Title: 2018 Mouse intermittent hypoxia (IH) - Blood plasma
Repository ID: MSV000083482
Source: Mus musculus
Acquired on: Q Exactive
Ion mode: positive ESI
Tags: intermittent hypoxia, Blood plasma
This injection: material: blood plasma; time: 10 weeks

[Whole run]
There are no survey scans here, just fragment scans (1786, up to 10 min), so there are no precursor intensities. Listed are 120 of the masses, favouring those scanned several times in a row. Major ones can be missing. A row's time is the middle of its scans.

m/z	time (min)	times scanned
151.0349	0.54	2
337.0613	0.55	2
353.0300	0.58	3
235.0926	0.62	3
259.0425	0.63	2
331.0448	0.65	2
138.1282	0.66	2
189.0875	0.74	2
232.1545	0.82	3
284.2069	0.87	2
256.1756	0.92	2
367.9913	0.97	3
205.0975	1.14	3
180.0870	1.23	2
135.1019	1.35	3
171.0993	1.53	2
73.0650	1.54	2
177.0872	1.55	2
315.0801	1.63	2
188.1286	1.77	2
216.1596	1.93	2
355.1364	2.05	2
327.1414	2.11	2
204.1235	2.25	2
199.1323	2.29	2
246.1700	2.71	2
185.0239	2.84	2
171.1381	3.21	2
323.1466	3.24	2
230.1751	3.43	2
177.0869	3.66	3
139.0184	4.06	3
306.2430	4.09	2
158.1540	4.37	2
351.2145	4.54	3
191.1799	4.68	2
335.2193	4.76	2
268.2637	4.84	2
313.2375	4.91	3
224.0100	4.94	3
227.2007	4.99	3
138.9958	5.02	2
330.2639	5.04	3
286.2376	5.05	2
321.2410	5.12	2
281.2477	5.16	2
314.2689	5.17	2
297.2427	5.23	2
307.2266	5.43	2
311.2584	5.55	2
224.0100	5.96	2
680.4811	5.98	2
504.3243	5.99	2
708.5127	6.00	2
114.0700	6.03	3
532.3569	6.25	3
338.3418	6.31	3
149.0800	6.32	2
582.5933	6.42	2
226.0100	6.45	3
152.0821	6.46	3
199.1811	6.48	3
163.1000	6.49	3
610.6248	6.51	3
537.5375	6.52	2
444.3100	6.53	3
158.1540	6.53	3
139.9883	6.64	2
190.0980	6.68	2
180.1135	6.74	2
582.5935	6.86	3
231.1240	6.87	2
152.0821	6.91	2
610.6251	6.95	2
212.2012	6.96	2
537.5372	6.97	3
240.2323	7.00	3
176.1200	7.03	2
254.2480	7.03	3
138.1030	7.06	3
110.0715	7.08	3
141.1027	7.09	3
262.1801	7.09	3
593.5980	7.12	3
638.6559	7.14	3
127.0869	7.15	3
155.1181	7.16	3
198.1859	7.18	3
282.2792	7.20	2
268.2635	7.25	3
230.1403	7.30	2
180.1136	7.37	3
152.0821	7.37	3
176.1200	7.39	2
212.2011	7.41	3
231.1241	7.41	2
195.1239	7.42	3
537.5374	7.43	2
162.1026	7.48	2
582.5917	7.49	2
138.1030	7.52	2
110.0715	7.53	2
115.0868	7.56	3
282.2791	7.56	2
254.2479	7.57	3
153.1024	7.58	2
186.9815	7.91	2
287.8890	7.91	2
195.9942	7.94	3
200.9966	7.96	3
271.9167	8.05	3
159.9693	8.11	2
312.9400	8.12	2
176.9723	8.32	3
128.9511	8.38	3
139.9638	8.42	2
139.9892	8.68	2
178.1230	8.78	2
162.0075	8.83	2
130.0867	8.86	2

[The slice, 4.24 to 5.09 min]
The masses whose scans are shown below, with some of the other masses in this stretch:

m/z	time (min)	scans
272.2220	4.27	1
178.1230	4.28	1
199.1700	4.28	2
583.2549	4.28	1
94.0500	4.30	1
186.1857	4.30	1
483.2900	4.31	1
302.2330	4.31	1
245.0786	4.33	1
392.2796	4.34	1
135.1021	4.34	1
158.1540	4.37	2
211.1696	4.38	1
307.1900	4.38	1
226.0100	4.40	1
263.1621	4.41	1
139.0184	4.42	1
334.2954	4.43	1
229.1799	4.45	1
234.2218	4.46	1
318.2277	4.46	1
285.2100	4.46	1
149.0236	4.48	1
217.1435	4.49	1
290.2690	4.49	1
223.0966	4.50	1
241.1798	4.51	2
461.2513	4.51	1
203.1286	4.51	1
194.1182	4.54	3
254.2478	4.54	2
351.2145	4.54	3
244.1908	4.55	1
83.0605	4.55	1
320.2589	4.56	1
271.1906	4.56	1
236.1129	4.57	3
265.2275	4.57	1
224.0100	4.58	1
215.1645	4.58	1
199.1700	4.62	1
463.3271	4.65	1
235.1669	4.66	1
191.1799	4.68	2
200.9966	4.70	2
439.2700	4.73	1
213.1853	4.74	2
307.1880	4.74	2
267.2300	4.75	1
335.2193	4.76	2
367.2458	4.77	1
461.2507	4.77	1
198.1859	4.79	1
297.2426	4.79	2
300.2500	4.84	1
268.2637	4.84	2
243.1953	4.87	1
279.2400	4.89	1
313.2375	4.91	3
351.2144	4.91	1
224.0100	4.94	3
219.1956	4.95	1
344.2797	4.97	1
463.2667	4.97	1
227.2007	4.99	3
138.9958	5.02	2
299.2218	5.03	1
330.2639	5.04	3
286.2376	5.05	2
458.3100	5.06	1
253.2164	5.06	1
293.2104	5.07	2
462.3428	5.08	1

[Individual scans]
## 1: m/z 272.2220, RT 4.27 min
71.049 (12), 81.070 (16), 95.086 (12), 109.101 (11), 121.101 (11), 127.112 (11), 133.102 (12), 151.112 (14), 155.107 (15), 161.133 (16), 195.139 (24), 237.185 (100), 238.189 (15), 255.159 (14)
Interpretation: Likely formula C15H26O3 ([M+NH4]+, ion C15H30NO3+). Confidence 0.75.
Peak assignments: 237.185: C15H25O2+ loss of H2O + NH3; 195.139: C12H19O2+; 161.133: C12H17+; 155.107: C9H15O2+; 133.102: C10H13+; 127.112: C8H15O+; 121.101: C9H13+; 109.101: C8H13+; 95.086: C7H11+; 81.070: C6H9+; 71.049: C4H7O+

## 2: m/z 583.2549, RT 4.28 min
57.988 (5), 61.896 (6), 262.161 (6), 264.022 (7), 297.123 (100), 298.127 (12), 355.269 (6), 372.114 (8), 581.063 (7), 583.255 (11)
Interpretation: Likely formula C33H34N4O6 ([M+H]+, ion C33H35N4O6+). Confidence 0.73.
Peak assignments: 583.255: precursor; 297.123: C17H17N2O3+

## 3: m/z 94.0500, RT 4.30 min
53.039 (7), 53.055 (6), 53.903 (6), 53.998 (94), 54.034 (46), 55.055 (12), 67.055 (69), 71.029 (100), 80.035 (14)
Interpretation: No confident formula. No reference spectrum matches.

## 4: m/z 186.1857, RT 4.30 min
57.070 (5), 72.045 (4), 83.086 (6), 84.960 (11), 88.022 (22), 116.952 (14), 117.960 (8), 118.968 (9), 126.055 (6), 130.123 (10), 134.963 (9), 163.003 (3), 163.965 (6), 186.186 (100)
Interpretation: Ion formula probably C11H24NO+. The call may need more than this one scan.

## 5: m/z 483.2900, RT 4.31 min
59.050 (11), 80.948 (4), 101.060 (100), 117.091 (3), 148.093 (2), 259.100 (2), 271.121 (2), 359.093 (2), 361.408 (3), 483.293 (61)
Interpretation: By mass alone: 101.060 C5H9O2+, 59.050 C3H7O+. No confident formula. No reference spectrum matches.

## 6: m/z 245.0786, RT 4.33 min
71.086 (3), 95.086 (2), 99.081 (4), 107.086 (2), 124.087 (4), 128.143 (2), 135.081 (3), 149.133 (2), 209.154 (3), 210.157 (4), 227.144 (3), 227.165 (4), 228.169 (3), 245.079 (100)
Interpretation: Ion formula probably C12H14NaO4+. A better scan would help confirm this.

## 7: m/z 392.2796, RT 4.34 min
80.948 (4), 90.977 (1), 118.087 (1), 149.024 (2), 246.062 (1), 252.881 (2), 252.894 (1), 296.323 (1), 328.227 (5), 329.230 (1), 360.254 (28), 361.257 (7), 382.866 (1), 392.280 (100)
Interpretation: Likely formula C23H37NO4 ([M+H]+, ion C23H38NO4+). A better scan would help confirm this. Confidence 0.77.
Ranked candidates for C23H37NO4 [M+H]+: 0.25 CCN1CC2(C)CCC(OC)C34C5CC6C(OC)CC(O)(C(CC23)C14)C5C6O; 0.14 CCN1CC2(C)CCC(O)C34C5CC6C(OC)CC(O)(C(CC23)C14)C5C6OC; 0.61 something else
Peak assignments: 392.280: precursor; 360.254: C22H34NO3+ loss of CH4O; 328.227: C21H30NO2+; 149.024: C8H5O3+; 118.087: C5H12NO2+

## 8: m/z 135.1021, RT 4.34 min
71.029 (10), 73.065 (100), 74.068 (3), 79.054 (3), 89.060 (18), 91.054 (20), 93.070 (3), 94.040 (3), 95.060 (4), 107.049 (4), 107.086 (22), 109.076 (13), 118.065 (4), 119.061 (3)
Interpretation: Likely 2-(2-Ethoxyethoxy)ethanol, CCOCCOCCO (C6H14O3, [M+H]+). Confidence 0.78. Likely class: Organooxygen compounds. A better scan would help confirm this.
Ranked candidates for C6H14O3 [M+H]+: 0.78 2-(2-Ethoxyethoxy)ethanol, CCOCCOCCO; 0.22 something else
Peak assignments: 89.060: C4H9O2+ loss of C2H6O; 73.065: C4H9O+ loss of C2H6O2

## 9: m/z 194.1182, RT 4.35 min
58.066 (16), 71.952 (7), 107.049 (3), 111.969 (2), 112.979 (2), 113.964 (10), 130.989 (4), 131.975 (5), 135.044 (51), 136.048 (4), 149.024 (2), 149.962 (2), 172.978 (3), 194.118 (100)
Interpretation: Likely formula C11H15NO2 ([M+H]+, ion C11H16NO2+). A better scan would help confirm this. Confidence 0.82.
Peak assignments: 194.118: precursor; 135.044: C8H7O2+ loss of C3H9N; 107.049: C7H7O+ loss of C4H9NO; 58.066: C3H8N+

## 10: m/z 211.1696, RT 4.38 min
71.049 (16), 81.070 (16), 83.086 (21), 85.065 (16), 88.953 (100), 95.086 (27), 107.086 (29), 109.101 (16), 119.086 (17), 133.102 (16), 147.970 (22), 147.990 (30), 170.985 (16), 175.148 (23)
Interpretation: The ion is C13H23O2+. Confidence 0.92.
Peak assignments: 175.148: C13H19+ loss of 2 H2O; 133.102: C10H13+; 109.101: C8H13+; 107.086: C8H11+; 95.086: C7H11+; 85.065: C5H9O+; 83.086: C6H11+; 81.070: C6H9+; 71.049: C4H7O+

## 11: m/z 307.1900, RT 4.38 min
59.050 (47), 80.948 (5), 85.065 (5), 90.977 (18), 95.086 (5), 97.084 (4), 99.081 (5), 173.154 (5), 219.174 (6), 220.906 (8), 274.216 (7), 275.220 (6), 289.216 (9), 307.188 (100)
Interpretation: By mass alone: 173.154 C10H21O2+, 99.081 C6H11O+, 95.086 C7H11+, 85.065 C5H9O+, 59.050 C3H7O+. No confident formula. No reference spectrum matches.

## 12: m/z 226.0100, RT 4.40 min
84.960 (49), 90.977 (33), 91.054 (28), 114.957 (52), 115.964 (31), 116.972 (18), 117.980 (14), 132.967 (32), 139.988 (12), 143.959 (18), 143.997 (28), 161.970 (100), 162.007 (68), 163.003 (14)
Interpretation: Likely inorganic or metal-containing ion. Confidence 0.80.

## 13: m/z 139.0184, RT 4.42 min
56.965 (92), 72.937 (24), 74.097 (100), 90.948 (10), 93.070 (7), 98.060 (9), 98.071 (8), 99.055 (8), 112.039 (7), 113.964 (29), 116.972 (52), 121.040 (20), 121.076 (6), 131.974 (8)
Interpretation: No confident formula. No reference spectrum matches.

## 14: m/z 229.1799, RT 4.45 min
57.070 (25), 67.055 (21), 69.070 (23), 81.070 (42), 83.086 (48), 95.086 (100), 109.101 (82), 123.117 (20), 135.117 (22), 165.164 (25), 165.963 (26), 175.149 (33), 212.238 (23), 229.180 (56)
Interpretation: Likely formula C13H24O3 ([M+H]+, ion C13H25O3+). Confidence 0.87.
Ranked candidates for C13H24O3 [M+H]+: 0.15 12-keto tridecanoic acid, CC(=O)CCCCCCCCCCC(=O)O; 0.85 something else
Peak assignments: 229.180: precursor; 175.149: C13H19+ loss of 3 H2O; 165.164: C12H21+ loss of CH2O2 + H2O; 135.117: C10H15+; 123.117: C9H15+; 109.101: C8H13+; 95.086: C7H11+; 83.086: C6H11+; 81.070: C6H9+; 69.070: C5H9+; 67.055: C5H7+; 57.070: C4H9+

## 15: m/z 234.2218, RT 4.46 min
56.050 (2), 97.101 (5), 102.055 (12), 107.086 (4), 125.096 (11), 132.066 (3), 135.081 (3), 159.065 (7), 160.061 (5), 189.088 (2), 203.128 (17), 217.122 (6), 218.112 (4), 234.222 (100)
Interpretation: Ion formula probably C16H28N+. The call may need more than this one scan.

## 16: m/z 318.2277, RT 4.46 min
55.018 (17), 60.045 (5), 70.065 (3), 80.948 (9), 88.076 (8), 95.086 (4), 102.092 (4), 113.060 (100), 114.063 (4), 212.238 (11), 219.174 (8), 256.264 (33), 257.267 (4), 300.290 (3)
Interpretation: Likely formula C16H28O5 ([M+NH4]+, ion C16H32NO5+). Confidence 0.85.
Peak assignments: 219.174: C15H23O+; 212.238: C14H30N+; 113.060: C6H9O2+; 55.018: C3H3O+

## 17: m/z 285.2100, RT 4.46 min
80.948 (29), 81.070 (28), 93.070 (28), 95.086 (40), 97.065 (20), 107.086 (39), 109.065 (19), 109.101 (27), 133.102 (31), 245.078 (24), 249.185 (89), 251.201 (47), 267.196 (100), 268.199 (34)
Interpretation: By mass alone: 109.101 C8H13+, 107.086 C8H11+, 95.086 C7H11+, 93.070 C7H9+, 81.070 C6H9+. No confident formula. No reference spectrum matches.

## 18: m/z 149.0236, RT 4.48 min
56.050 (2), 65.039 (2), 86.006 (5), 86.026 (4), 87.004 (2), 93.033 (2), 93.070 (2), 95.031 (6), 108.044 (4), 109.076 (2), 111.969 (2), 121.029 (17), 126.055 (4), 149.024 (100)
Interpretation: The ion is C8H5O3+. A better scan would help confirm this.

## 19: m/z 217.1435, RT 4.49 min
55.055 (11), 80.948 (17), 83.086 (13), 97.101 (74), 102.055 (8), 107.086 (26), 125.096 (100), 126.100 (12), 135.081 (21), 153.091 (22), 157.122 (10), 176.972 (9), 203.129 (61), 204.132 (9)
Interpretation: Tentatively Dimethyl azelate, COC(=O)CCCCCCCC(=O)OC (C11H20O4, [M+H]+). Confidence 0.69. Likely class: Fatty Acyls.
Ranked candidates for C11H20O4 [M+H]+: 0.69 Dimethyl azelate, COC(=O)CCCCCCCC(=O)OC; 0.04 10-Methoxy-10-oxodecanoic acid, COC(=O)CCCCCCCCC(=O)O; 0.27 something else
Peak assignments: 203.129: C10H19O4+ loss of CH2; 157.122: C9H17O2+ loss of C2H4O2; 153.091: C9H13O2+; 135.081: C9H11O+; 125.096: C8H13O+ loss of C3H8O3; 107.086: C8H11+; 97.101: C7H13+; 83.086: C6H11+; 55.055: C4H7+

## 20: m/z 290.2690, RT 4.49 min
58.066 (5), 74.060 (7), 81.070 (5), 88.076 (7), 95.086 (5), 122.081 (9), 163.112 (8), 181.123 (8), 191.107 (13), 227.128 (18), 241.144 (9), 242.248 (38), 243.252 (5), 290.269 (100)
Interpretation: Ion formula probably C16H36NO3+. Confidence 0.79.
Peak assignments: 290.269: precursor; 242.248: C15H32NO+ loss of CH4O2; 122.081: C4H12NO3+; 95.086: C7H11+; 88.076: C4H10NO+; 81.070: C6H9+; 74.060: C3H8NO+; 58.066: C3H8N+

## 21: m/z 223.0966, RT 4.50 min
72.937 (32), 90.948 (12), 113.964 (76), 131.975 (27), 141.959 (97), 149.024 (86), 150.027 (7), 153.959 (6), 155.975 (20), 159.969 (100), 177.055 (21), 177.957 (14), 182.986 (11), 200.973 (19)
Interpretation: [M+H]+ of C12H14O4: Diethyl phthalate, CCOC(=O)c1ccccc1C(=O)OCC. Much of the strong signal is not assigned to this ion.

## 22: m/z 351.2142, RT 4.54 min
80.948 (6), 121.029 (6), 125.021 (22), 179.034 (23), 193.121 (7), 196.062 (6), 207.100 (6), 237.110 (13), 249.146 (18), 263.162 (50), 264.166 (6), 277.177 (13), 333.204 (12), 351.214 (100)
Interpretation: Likely formula C18H32O5 ([M+Na]+, ion C18H32NaO5+). Confidence 0.80.
Peak assignments: 351.214: precursor; 333.204: C18H30NaO4+ loss of H2O; 277.177: C15H26NaO3+ loss of C3H6O2; 263.162: C14H24NaO3+ loss of C4H8O2; 249.146: C13H22NaO3+; 237.110: C11H18NaO4+; 207.100: C10H16NaO3+; 193.121: C10H18NaO2+; 125.021: C4H6NaO3+; 121.029: C7H5O2+

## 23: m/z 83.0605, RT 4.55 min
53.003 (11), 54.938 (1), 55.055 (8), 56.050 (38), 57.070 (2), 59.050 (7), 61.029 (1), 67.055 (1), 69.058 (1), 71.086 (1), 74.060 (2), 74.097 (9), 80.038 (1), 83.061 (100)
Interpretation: Likely formula C4H6N2 ([M+H]+, ion C4H7N2+). Confidence 0.89.
Ranked candidates for C4H6N2 [M+H]+: 0.42 Fomepizole, Cc1cn[nH]c1; 0.08 4-methylimidazole, Cc1cnc[nH]1; 0.50 something else
Peak assignments: 83.061: precursor; 56.050: C3H6N+ loss of HCN

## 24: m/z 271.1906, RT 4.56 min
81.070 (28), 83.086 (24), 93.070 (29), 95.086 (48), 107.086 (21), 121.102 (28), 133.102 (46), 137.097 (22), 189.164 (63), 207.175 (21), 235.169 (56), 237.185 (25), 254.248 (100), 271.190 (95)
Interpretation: The ion is C15H27O4+. Confidence 1.00.
Peak assignments: 271.190: precursor; 235.169: C15H23O2+ loss of 2 H2O; 207.175: C14H23O+ loss of CH2O2 + H2O; 189.164: C14H21+; 137.097: C9H13O+; 133.102: C10H13+; 121.102: C9H13+; 107.086: C8H11+; 95.086: C7H11+; 93.070: C7H9+; 83.086: C6H11+; 81.070: C6H9+

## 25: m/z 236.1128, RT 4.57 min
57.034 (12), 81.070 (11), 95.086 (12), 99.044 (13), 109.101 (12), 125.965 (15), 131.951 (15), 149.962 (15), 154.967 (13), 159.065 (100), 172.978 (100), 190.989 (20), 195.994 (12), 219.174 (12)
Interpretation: The ion is C9H18NO6+. Much of the strong signal is not assigned to this ion.

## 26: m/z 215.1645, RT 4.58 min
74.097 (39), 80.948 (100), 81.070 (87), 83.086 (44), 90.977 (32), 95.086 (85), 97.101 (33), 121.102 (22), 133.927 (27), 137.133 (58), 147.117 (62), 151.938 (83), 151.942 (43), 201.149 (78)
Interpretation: The ion is C12H23O3+. Confidence 0.95.
Peak assignments: 201.149: C11H21O3+ loss of CH2; 147.117: C11H15+; 137.133: C10H17+ loss of C2H6O3; 121.102: C9H13+; 97.101: C7H13+; 95.086: C7H11+; 83.086: C6H11+; 81.070: C6H9+

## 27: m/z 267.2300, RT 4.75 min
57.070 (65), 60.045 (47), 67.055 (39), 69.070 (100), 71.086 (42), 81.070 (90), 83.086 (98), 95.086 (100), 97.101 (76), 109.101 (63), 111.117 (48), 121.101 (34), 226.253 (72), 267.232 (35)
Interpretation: By mass alone: 111.117 C8H15+, 97.101 C7H13+, 95.086 C7H11+, 71.086 C5H11+, 67.055 C5H7+, 60.045 C2H6NO+, 57.070 C4H9+. No confident formula. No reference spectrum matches.

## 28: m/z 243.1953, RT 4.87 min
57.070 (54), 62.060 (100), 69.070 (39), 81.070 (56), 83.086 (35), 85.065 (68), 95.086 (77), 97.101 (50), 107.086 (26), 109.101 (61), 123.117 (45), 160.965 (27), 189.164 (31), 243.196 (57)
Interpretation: The ion is C14H27O3+. Confidence 0.98.
Peak assignments: 243.196: precursor; 189.164: C14H21+ loss of 3 H2O; 123.117: C9H15+; 109.101: C8H13+; 107.086: C8H11+; 97.101: C7H13+; 95.086: C7H11+; 85.065: C5H9O+; 83.086: C6H11+; 81.070: C6H9+; 69.070: C5H9+; 57.070: C4H9+

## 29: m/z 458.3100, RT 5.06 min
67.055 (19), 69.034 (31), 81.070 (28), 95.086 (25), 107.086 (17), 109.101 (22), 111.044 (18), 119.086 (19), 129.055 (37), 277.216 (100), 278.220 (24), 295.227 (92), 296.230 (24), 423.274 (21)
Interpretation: Neutral losses: H2O + NH3 to 423.274. By mass alone: 129.055 C6H9O3+, 119.086 C9H11+, 111.044 C6H7O2+, 109.101 C8H13+, 107.086 C8H11+, 95.086 C7H11+, 81.070 C6H9+, 69.034 C4H5O+, 67.055 C5H7+. No confident formula. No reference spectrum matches.

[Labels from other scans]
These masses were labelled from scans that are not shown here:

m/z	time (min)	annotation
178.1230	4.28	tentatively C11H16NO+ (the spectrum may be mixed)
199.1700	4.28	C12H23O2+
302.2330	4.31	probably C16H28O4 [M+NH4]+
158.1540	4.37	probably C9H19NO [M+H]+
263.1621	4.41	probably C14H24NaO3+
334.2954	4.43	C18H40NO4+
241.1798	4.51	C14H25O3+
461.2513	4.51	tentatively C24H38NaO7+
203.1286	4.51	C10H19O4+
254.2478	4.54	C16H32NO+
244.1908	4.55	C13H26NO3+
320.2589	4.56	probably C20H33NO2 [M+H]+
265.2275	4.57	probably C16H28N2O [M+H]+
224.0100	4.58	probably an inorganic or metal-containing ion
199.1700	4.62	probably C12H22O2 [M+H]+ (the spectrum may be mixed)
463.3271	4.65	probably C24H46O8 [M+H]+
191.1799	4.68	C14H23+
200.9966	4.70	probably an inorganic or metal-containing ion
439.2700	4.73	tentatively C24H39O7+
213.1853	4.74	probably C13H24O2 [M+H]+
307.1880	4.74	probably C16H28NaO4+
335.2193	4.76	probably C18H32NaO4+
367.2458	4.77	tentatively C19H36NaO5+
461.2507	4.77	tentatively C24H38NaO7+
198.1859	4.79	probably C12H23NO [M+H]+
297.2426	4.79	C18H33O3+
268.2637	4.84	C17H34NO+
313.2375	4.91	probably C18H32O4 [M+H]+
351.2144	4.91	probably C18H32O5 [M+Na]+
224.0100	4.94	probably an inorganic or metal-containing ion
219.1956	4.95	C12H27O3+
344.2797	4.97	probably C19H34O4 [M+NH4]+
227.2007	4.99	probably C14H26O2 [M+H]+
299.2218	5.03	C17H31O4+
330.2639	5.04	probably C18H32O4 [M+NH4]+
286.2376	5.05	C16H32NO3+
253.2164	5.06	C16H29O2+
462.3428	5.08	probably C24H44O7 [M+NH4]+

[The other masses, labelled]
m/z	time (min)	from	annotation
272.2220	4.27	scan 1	probably C15H26O3 [M+NH4]+
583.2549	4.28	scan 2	probably C33H34N4O6 [M+H]+
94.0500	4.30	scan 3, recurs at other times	no label (perhaps background, or a peak's tail)
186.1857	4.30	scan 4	tentatively C11H24NO+
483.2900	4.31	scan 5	no label
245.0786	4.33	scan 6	tentatively C12H14NaO4+
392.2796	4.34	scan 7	probably C23H37NO4 [M+H]+
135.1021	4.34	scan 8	likely 2-(2-Ethoxyethoxy)ethanol, C6H14O3 [M+H]+, usually a lab contaminant
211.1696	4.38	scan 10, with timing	probably [M+H-H2O]+ of the molecule that gives 229.1799 (C13H24O3)
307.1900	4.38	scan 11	no label
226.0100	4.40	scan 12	probably an inorganic or metal-containing ion
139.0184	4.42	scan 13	no label
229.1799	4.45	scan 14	probably C13H24O3 [M+H]+
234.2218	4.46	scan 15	tentatively C16H28N+
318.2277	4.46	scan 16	probably C16H28O5 [M+NH4]+
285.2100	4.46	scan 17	no label
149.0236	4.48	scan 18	probably C8H5O3+
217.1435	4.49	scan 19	tentatively Dimethyl azelate, C11H20O4 [M+H]+
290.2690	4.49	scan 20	tentatively C16H36NO3+
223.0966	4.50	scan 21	likely Diethyl phthalate, C12H14O4 [M+H]+ (the spectrum may be mixed), usually a lab contaminant
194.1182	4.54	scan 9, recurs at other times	probably C11H15NO2 [M+H]+ (perhaps background, or a peak's tail)
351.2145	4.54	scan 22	probably C18H32O5 [M+Na]+
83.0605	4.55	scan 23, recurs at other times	probably C4H6N2 [M+H]+ (perhaps background, or a peak's tail)
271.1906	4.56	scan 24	C15H27O4+
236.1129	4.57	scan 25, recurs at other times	probably C9H18NO6+ (the spectrum may be mixed) (perhaps background, or a peak's tail)
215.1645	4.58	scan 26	C12H23O3+
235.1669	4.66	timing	probably [M+Na]+ of the molecule that gives 213.1853 (C13H24O2)
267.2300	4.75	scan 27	no label
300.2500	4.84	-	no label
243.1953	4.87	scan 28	C14H27O3+
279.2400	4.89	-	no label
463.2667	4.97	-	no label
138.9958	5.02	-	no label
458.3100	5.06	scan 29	no label
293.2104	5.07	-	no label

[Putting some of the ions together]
- At 4.45 min, 2 masses probably come from one molecule, C13H24O3: 229.1799 [M+H]+ and 211.1696 [M+H-H2O]+.
- At 4.74 min, 2 masses probably come from one molecule, C13H24O2: 213.1853 [M+H]+ and 235.1669 [M+Na]+.